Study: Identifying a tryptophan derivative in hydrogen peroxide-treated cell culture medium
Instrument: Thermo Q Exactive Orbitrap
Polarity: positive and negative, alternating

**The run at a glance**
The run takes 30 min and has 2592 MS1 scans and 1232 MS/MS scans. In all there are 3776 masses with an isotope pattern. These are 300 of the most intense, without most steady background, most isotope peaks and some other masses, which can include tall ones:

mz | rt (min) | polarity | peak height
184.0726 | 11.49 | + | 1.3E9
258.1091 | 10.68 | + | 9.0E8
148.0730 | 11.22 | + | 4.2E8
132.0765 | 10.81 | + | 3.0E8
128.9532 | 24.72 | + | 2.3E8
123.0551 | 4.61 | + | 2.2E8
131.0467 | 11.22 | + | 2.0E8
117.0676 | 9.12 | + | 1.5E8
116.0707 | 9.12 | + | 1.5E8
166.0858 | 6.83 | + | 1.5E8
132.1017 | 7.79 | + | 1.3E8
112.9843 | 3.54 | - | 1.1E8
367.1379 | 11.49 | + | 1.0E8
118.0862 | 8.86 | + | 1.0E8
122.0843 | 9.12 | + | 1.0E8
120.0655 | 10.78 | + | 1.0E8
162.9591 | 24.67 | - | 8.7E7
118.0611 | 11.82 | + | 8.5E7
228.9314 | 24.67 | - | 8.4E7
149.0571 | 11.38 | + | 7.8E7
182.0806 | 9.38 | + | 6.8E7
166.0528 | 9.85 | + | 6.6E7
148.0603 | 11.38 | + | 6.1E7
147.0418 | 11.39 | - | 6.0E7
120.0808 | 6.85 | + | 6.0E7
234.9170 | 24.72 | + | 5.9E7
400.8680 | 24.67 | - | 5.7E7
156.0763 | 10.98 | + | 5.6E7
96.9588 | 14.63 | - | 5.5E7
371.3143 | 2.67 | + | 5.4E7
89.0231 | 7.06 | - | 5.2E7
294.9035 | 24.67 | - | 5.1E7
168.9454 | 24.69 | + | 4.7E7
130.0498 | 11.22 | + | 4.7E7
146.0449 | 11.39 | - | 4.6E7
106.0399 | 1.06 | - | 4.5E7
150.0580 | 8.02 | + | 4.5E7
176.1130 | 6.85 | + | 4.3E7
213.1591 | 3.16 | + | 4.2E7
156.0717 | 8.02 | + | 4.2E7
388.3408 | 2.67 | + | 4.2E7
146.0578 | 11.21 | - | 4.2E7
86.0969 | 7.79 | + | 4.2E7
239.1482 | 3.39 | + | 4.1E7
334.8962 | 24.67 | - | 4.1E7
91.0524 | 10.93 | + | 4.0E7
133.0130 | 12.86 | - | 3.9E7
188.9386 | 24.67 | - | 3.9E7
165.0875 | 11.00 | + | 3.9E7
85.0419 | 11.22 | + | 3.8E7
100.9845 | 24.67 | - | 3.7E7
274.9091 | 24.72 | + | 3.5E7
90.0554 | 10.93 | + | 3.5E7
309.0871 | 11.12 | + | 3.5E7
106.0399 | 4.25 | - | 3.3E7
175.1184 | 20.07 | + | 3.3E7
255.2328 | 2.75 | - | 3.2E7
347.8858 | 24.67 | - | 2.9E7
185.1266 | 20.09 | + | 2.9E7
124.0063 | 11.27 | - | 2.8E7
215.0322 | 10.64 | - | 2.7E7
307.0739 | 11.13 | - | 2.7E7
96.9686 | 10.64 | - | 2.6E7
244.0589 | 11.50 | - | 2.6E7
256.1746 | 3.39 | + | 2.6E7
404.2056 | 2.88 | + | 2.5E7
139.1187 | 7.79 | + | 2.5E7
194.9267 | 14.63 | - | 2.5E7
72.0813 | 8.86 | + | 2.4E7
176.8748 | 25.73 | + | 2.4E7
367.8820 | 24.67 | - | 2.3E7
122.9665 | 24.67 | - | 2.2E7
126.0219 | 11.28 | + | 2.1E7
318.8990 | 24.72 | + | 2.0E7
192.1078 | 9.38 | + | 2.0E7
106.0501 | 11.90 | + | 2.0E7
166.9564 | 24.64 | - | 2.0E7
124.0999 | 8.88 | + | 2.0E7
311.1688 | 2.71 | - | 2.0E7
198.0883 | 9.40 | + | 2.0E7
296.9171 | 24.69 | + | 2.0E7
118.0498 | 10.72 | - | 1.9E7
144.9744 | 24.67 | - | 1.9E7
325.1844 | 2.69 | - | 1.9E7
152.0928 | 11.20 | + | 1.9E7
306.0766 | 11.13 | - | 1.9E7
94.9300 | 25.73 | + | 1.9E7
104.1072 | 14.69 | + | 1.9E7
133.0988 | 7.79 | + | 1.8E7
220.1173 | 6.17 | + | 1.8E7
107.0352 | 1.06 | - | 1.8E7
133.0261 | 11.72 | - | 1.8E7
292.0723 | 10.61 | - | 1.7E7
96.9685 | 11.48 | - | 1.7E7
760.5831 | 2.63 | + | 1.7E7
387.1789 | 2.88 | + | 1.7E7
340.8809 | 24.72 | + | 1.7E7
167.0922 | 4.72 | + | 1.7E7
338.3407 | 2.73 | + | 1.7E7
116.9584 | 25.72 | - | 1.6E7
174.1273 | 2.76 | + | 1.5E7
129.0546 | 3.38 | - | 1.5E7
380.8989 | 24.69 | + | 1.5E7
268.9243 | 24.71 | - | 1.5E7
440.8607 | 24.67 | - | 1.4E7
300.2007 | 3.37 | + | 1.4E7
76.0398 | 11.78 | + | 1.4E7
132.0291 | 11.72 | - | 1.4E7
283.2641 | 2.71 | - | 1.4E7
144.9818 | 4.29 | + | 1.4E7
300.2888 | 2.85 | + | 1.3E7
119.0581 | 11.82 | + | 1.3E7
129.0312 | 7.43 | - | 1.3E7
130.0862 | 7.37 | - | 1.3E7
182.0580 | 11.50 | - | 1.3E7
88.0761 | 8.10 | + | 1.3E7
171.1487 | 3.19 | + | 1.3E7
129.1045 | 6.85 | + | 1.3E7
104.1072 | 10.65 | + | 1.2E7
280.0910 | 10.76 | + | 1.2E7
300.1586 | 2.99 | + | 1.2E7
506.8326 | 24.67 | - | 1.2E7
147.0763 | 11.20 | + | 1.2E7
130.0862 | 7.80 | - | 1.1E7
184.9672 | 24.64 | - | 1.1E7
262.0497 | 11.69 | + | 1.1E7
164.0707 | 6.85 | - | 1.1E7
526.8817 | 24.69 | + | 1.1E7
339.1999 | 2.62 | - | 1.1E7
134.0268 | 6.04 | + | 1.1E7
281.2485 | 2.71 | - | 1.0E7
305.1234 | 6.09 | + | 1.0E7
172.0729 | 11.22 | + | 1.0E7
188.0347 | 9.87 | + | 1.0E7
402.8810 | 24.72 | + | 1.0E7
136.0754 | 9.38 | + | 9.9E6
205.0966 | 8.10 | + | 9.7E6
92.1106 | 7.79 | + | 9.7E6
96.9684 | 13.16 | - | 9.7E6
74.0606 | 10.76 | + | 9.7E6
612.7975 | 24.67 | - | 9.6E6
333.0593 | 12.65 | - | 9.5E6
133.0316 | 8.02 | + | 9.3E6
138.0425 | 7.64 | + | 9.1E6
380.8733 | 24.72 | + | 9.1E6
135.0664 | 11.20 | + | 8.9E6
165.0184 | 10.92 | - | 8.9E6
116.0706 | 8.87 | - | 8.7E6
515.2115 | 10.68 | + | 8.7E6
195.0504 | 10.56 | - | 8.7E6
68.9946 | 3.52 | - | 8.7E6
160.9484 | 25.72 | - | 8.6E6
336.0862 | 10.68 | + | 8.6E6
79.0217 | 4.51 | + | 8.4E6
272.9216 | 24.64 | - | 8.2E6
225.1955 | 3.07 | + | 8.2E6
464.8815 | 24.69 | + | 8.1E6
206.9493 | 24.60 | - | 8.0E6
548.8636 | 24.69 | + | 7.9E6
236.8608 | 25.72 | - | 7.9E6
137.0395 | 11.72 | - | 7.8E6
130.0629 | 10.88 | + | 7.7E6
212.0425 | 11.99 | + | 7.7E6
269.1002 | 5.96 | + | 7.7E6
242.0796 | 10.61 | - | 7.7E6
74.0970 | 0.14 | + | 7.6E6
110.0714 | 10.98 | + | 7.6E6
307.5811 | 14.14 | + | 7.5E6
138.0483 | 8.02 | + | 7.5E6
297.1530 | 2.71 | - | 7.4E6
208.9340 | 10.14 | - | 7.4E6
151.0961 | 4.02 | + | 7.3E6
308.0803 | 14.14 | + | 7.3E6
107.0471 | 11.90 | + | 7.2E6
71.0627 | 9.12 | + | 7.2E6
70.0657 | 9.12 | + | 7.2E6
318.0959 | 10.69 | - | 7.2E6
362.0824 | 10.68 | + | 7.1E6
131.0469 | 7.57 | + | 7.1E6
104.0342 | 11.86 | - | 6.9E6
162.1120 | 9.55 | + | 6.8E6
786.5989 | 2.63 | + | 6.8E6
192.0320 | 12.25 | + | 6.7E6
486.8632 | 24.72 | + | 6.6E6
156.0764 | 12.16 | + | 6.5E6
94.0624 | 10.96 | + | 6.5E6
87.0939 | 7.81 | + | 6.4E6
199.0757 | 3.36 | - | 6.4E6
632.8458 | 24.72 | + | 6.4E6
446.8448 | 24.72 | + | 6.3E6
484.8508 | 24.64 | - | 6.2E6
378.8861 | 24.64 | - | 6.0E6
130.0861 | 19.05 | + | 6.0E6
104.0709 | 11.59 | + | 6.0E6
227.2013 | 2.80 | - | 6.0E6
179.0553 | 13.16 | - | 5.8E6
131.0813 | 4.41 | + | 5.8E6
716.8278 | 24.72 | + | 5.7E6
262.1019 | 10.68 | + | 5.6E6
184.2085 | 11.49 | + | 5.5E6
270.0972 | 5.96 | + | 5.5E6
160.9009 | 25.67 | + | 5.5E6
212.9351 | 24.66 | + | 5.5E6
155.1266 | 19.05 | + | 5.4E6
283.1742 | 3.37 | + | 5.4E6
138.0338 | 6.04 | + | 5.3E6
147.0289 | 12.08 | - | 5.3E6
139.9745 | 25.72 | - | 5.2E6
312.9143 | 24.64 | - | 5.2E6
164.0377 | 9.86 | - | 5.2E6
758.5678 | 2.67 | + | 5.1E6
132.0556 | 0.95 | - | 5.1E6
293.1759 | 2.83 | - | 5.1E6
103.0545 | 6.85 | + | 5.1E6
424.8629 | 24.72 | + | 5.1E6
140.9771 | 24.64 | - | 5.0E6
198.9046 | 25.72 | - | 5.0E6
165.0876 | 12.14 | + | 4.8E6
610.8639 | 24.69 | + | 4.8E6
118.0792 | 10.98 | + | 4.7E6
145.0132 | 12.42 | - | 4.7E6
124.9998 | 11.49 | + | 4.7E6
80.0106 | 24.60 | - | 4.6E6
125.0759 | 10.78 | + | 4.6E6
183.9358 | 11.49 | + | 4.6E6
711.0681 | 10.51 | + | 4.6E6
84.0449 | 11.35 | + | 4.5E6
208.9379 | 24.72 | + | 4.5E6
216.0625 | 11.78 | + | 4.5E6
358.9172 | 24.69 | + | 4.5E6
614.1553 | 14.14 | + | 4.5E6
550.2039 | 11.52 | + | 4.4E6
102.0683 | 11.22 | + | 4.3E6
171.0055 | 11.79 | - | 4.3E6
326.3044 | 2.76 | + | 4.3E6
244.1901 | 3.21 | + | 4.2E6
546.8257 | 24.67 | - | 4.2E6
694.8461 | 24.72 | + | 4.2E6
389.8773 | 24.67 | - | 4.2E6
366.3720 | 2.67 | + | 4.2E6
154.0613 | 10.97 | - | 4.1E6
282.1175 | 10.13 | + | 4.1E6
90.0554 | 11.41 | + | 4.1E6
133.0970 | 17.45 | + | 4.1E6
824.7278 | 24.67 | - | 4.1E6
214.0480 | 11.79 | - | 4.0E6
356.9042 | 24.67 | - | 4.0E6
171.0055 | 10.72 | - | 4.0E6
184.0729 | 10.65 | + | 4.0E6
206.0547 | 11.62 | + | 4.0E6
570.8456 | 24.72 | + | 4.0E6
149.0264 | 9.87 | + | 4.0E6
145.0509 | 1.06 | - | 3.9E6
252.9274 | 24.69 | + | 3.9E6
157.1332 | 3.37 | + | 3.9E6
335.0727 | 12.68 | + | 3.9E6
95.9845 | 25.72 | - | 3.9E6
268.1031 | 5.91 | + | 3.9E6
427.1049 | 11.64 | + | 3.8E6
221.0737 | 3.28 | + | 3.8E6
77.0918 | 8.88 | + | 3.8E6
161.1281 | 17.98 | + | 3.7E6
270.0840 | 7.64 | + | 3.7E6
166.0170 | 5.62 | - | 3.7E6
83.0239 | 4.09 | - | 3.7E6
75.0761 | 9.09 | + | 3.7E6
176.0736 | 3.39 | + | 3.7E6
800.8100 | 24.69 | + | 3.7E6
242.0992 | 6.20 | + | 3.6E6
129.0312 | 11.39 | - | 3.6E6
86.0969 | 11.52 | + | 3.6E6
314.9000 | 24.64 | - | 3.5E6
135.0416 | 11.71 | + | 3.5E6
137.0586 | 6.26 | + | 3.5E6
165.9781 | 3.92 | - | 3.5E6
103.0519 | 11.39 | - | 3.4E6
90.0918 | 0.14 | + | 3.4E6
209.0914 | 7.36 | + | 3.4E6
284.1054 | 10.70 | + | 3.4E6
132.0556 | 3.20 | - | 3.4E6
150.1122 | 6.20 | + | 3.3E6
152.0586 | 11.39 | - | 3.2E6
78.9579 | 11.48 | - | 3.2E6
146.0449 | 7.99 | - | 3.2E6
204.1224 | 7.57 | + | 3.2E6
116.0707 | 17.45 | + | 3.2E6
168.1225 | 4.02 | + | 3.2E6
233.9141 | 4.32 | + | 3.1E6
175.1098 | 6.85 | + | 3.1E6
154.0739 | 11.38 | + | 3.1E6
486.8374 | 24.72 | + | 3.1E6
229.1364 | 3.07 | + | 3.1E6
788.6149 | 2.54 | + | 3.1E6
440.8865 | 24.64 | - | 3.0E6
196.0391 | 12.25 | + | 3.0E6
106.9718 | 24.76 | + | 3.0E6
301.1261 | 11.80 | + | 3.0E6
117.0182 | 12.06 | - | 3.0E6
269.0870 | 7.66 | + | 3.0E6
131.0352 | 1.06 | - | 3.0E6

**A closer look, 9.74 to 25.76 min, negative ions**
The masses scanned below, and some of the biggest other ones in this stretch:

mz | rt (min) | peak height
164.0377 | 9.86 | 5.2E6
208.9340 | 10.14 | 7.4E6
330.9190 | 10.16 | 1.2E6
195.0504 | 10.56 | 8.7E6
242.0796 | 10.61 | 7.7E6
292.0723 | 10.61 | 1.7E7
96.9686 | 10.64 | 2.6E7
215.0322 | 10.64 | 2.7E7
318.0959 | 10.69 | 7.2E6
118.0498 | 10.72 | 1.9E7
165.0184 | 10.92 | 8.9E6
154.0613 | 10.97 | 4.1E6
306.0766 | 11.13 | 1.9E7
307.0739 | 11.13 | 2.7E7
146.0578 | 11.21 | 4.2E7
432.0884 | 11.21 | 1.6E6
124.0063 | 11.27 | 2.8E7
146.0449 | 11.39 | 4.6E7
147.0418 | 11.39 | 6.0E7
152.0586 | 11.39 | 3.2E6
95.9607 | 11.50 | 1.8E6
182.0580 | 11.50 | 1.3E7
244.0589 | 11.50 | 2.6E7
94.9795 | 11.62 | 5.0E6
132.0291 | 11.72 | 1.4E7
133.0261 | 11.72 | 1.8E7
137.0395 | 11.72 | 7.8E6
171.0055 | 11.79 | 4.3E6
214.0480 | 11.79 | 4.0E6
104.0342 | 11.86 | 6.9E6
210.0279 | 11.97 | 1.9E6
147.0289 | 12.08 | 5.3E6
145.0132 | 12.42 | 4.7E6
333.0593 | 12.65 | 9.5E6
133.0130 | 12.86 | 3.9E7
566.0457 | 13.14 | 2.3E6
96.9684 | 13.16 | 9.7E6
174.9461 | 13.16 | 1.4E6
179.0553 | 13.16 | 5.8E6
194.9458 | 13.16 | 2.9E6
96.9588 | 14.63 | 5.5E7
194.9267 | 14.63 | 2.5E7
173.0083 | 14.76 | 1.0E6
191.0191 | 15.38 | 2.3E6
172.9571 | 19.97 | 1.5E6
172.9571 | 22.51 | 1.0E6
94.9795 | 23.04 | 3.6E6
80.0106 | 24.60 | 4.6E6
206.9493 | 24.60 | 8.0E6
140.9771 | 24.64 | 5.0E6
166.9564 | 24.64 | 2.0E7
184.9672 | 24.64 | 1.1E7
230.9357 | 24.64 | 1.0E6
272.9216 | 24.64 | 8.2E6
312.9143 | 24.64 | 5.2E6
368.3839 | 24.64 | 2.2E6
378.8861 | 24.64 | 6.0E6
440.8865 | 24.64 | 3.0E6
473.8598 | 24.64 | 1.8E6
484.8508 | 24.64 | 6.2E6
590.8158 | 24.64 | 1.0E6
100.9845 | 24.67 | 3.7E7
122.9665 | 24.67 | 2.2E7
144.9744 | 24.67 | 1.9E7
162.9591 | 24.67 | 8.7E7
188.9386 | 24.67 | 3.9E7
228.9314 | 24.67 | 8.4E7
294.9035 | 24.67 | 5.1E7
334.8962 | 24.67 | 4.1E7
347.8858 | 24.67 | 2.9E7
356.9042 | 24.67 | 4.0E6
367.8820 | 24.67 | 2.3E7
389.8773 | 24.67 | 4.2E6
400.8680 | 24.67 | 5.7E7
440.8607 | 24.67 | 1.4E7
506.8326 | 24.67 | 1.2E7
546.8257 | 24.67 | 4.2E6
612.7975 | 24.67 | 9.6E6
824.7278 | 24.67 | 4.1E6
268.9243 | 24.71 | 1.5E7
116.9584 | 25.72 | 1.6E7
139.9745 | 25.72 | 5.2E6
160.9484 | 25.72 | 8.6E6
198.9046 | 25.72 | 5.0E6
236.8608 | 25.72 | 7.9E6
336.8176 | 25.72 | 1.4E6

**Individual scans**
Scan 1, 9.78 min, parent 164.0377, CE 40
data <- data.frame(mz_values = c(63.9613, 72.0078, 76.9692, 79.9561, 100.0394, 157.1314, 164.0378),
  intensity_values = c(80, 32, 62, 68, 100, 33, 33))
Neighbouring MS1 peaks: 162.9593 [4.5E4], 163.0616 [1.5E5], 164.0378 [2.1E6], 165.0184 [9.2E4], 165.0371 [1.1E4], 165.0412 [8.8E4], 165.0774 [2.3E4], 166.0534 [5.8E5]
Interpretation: Ion formula C5H10NO3S-; adduct and structure open. This scan alone may not settle the call.

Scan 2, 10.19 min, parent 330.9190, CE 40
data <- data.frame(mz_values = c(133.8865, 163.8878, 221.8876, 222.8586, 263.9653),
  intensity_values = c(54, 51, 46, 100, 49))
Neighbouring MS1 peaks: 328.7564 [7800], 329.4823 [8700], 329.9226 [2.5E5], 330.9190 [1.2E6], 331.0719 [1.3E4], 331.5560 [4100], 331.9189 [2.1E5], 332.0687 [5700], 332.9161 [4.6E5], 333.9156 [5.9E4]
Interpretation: Likely inorganic or metal-containing ion.

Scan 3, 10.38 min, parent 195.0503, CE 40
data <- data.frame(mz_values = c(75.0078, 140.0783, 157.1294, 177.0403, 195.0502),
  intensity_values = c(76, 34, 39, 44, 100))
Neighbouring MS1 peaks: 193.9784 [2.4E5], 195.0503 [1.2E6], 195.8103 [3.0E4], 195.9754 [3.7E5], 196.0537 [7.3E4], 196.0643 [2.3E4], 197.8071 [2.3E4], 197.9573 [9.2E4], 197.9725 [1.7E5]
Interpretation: Likely formula C6H12O7 ([M-H]-, ion C6H11O7-).

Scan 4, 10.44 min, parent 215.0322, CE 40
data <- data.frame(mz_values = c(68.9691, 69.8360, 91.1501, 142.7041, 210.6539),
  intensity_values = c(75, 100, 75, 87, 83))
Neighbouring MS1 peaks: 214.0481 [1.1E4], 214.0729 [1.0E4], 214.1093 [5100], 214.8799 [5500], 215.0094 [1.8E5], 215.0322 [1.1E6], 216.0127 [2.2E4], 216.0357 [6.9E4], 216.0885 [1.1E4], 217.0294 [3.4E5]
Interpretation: Tentative composition C5H12O7P-. Another ion of the same compound would help confirm this. Some main peaks are unassigned, so the spectrum may be mixed.

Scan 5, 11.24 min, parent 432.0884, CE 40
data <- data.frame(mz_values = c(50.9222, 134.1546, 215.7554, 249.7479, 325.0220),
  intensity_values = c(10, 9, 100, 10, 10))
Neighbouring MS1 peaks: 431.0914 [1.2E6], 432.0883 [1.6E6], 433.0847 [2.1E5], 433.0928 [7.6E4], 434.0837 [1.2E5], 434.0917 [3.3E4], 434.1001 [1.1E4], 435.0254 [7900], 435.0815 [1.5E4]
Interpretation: Likely inorganic or metal-containing ion.

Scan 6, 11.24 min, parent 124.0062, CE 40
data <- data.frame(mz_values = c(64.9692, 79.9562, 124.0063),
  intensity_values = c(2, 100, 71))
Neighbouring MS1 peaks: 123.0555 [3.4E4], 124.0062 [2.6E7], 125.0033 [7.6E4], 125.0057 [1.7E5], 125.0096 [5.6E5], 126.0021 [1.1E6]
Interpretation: Likely inorganic or metal-containing ion.

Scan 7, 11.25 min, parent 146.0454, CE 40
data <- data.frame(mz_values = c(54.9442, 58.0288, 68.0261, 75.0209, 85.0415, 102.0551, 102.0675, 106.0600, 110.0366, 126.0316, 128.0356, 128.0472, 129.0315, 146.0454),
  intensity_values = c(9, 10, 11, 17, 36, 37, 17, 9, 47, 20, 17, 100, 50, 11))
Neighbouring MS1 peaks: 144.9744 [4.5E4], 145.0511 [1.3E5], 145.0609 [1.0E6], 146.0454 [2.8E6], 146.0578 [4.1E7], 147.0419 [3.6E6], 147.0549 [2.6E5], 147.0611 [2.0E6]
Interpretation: Ion formula C5H8NO4-; adduct and structure open. This scan alone may not settle the call. Some main peaks are unassigned, so the spectrum may be mixed. The spectrum may be mixed.

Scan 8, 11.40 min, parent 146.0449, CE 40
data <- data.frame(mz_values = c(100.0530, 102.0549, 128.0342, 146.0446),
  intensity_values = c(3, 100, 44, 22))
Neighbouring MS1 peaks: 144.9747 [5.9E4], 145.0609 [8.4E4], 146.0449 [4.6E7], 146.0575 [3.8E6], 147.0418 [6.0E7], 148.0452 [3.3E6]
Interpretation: Tentative composition C5H8NO4-. This scan alone may not settle the call.

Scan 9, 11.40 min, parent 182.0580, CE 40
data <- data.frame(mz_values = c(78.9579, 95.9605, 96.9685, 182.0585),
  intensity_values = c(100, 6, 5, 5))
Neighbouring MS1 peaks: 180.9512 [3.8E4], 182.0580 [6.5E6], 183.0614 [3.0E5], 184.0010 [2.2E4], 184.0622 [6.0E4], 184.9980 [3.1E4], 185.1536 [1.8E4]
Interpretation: Likely inorganic or metal-containing ion.

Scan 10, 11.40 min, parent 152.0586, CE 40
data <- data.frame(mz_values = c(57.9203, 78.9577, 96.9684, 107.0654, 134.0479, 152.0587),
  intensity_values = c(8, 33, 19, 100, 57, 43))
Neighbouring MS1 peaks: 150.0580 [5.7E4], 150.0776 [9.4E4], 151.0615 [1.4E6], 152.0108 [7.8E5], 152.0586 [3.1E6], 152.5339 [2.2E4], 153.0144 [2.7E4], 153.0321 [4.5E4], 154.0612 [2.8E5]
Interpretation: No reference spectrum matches. No confident formula. Mass differences fit H2O to 134.0479.

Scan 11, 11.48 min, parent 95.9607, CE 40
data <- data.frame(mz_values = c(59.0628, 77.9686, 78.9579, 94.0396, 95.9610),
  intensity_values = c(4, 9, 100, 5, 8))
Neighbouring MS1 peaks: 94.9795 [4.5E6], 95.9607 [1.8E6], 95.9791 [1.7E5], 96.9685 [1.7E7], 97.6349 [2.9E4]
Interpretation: Likely inorganic or metal-containing ion.

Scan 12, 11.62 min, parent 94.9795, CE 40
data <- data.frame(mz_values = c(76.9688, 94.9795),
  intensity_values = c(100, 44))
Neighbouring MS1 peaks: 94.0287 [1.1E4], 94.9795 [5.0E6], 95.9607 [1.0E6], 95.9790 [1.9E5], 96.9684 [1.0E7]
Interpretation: Likely inorganic or metal-containing ion.

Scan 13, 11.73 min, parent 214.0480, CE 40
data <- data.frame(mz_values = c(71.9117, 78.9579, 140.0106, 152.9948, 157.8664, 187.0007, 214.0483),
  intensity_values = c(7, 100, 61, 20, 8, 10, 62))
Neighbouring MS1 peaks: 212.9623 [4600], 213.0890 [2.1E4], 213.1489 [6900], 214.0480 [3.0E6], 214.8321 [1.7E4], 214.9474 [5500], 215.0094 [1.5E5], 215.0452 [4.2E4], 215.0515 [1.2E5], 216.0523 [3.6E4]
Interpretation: Tentative composition C5H13NO6P-. This scan alone may not settle the call.

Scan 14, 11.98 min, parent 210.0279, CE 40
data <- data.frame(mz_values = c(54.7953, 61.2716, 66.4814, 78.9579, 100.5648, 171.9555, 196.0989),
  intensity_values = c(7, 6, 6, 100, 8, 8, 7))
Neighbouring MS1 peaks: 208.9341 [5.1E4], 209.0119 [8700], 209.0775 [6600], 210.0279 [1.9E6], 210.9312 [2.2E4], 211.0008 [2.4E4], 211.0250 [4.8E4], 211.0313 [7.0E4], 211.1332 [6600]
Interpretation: Likely formula C4H10N3O5P ([M-H]-, ion C4H9N3O5P-).

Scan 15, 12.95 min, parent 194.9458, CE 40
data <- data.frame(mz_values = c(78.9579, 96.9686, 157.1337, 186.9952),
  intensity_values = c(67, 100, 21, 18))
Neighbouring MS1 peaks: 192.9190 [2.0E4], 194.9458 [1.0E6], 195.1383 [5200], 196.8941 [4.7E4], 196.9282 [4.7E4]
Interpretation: Likely inorganic or metal-containing ion.

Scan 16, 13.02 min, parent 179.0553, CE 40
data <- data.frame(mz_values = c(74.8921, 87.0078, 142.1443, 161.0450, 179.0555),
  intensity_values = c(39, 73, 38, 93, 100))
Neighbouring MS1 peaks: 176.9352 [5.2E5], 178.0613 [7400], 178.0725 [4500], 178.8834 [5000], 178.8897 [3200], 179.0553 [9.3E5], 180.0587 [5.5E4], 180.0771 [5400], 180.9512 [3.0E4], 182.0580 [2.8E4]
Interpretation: Tentative composition C6H11O6-.

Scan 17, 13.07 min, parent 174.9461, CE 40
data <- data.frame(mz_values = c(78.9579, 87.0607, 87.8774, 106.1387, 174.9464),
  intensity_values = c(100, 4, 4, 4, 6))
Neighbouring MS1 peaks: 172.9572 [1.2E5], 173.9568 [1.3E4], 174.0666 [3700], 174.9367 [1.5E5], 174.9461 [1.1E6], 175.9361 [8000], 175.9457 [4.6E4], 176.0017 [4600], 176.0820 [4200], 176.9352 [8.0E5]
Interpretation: Likely inorganic or metal-containing ion.

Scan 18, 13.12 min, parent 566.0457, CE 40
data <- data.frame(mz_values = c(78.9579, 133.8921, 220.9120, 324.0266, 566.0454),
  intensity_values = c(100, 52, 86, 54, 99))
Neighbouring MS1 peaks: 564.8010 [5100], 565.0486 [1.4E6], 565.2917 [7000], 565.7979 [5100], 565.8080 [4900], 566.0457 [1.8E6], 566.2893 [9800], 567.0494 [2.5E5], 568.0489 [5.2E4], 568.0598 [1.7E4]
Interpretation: Likely inorganic or metal-containing ion.

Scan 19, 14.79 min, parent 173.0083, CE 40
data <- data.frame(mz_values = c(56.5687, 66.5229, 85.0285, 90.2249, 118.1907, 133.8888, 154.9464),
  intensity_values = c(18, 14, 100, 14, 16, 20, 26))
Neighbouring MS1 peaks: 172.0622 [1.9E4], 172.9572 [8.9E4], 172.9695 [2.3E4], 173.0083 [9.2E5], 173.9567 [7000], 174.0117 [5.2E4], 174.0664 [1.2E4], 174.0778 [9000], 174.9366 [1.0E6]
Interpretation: Tentative composition C6H5O6-. Some main peaks are unassigned, so the spectrum may be mixed.

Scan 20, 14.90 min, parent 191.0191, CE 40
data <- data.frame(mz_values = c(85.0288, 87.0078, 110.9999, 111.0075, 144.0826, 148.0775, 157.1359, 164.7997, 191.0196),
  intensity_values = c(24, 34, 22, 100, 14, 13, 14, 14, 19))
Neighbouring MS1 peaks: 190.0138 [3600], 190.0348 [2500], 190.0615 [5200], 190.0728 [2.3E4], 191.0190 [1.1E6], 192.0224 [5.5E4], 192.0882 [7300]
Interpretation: [M-H]- of C6H8O7; best candidate, uncertain: Citric acid, O=C(O)CC(O)(CC(=O)O)C(=O)O.

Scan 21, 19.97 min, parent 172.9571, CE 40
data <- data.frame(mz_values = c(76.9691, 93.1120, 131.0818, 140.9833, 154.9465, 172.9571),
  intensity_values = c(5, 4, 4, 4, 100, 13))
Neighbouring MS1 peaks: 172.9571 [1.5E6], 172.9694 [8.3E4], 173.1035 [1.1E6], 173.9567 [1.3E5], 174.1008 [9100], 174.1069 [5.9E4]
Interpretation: Likely inorganic or metal-containing ion.

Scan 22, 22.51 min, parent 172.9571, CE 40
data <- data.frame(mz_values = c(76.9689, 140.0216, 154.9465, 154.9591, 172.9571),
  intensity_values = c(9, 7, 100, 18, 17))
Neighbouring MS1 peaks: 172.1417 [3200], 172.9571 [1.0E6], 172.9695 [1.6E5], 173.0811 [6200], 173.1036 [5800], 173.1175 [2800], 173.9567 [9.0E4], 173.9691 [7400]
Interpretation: Likely inorganic or metal-containing ion.

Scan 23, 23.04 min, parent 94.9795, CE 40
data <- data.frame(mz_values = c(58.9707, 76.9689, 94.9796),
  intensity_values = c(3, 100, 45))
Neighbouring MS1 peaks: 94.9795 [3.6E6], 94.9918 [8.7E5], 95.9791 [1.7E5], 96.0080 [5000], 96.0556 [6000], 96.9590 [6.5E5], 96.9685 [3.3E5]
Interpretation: Likely inorganic or metal-containing ion.

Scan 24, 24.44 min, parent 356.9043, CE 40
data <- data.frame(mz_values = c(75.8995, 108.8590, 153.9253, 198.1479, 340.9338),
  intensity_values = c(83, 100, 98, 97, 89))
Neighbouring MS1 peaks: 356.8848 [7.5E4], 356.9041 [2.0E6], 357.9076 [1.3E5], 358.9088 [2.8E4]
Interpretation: Likely inorganic or metal-containing ion.

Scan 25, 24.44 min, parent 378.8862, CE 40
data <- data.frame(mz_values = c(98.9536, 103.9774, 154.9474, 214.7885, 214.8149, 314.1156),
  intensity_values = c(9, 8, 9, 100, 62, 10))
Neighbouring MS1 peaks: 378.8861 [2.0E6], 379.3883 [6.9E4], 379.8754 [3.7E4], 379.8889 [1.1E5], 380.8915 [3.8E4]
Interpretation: Likely inorganic or metal-containing ion.

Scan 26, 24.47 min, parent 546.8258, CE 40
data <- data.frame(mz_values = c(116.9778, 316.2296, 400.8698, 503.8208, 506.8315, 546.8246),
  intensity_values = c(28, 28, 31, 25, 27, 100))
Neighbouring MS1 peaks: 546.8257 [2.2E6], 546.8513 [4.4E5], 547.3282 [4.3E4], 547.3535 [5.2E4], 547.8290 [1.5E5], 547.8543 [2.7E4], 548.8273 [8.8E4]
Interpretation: Likely inorganic or metal-containing ion.

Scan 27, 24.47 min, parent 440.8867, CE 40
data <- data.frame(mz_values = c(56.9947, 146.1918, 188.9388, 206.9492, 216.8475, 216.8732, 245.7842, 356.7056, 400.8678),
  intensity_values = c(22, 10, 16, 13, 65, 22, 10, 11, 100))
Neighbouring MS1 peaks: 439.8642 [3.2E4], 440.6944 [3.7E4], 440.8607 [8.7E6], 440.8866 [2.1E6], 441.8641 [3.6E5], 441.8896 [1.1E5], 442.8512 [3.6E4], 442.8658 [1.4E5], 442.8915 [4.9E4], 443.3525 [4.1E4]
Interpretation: Likely inorganic or metal-containing ion. The spectrum may be mixed.

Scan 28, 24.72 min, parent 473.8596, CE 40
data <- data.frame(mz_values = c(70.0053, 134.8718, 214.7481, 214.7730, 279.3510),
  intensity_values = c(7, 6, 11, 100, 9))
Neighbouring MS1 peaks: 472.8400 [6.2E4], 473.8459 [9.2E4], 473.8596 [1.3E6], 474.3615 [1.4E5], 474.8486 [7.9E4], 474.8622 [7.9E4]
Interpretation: Likely inorganic or metal-containing ion.

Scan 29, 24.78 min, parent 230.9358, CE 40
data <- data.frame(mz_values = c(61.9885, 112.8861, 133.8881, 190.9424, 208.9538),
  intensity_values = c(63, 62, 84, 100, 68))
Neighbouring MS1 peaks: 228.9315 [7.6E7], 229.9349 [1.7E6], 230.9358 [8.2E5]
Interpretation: Likely inorganic or metal-containing ion.

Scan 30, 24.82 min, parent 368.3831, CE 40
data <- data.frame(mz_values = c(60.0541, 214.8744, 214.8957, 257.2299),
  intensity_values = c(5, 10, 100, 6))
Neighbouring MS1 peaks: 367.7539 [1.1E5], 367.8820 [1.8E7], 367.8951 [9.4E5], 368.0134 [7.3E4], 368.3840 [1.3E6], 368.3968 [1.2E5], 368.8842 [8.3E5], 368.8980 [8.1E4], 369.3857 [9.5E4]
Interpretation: Likely multiply charged ion. Another ion of the same compound would help confirm this. The spectrum may be mixed.

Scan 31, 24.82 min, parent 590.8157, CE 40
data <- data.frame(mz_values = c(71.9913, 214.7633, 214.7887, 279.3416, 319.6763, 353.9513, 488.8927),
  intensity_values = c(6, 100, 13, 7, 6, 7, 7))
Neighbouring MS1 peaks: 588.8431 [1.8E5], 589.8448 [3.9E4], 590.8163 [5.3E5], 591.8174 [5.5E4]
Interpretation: Likely inorganic or metal-containing ion.

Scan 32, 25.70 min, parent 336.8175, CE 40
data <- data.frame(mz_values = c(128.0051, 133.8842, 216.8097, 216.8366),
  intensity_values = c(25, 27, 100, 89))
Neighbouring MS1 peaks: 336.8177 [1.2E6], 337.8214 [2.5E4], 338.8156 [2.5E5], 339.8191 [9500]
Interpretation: Likely inorganic or metal-containing ion.

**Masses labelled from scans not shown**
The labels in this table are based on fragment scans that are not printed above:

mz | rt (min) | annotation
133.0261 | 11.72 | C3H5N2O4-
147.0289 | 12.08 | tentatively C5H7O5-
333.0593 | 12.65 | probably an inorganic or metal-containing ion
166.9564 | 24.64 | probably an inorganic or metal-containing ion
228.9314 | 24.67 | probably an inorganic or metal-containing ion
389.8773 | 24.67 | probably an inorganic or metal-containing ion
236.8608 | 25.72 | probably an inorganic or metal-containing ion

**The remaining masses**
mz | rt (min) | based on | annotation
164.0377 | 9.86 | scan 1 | probably C5H10NO3S-
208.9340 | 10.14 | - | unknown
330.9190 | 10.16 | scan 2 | probably an inorganic or metal-containing ion
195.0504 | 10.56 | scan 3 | probably C6H12O7 [M-H]-
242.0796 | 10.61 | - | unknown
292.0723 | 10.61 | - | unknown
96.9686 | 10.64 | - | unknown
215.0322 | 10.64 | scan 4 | tentatively C5H12O7P- (the spectrum may be mixed)
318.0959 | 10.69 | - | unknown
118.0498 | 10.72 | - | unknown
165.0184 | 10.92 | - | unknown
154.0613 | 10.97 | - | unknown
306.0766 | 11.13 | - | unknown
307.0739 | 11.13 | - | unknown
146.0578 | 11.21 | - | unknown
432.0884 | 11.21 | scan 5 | probably an inorganic or metal-containing ion
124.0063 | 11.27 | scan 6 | probably an inorganic or metal-containing ion
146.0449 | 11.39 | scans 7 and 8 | probably C5H8NO4- (the spectrum may be mixed)
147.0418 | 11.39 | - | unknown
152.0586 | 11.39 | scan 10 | unknown
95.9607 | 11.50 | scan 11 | probably an inorganic or metal-containing ion
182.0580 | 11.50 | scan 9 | probably an inorganic or metal-containing ion
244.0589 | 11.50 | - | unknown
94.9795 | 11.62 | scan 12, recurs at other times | probably an inorganic or metal-containing ion (perhaps background, or a peak's tail)
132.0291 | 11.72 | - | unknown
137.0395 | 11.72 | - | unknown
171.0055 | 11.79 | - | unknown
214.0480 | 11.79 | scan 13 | tentatively C5H13NO6P-
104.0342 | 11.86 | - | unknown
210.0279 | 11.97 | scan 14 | probably C4H10N3O5P [M-H]-
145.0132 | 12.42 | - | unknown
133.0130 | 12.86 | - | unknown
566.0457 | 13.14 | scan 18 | probably an inorganic or metal-containing ion
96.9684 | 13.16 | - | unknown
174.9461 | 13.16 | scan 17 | probably an inorganic or metal-containing ion
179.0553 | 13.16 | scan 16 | tentatively C6H11O6-
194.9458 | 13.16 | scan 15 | probably an inorganic or metal-containing ion
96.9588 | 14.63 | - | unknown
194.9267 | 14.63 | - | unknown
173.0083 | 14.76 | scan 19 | tentatively C6H5O6- (the spectrum may be mixed)
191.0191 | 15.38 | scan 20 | tentatively Citric acid, C6H8O7 [M-H]-
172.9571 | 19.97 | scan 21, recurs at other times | probably an inorganic or metal-containing ion (perhaps background, or a peak's tail)
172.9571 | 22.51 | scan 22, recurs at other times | probably an inorganic or metal-containing ion (perhaps background, or a peak's tail)
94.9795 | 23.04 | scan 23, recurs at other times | probably an inorganic or metal-containing ion (perhaps background, or a peak's tail)
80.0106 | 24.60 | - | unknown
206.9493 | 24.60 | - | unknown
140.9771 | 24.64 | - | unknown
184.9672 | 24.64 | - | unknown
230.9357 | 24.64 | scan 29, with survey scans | probably an isotope peak of 228.9314
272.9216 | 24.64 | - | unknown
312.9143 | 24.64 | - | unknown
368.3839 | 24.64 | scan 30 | probably a multiply charged ion
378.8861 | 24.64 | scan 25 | probably an inorganic or metal-containing ion
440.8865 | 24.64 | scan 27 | probably an inorganic or metal-containing ion
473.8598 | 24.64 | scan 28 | probably an inorganic or metal-containing ion
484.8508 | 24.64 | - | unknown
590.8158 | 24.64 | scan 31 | probably an inorganic or metal-containing ion
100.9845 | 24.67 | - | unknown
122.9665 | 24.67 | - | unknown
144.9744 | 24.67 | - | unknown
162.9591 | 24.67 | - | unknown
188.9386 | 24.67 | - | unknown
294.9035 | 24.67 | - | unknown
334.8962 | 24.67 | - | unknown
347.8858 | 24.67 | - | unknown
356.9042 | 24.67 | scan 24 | probably an inorganic or metal-containing ion
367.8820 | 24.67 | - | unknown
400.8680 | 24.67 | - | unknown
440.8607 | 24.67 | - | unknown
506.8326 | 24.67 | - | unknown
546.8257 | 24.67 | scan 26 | probably an inorganic or metal-containing ion
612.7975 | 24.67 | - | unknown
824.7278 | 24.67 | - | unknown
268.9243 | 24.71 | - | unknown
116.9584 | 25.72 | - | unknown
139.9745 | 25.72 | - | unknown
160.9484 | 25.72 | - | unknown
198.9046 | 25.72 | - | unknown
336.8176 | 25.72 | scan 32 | probably an inorganic or metal-containing ion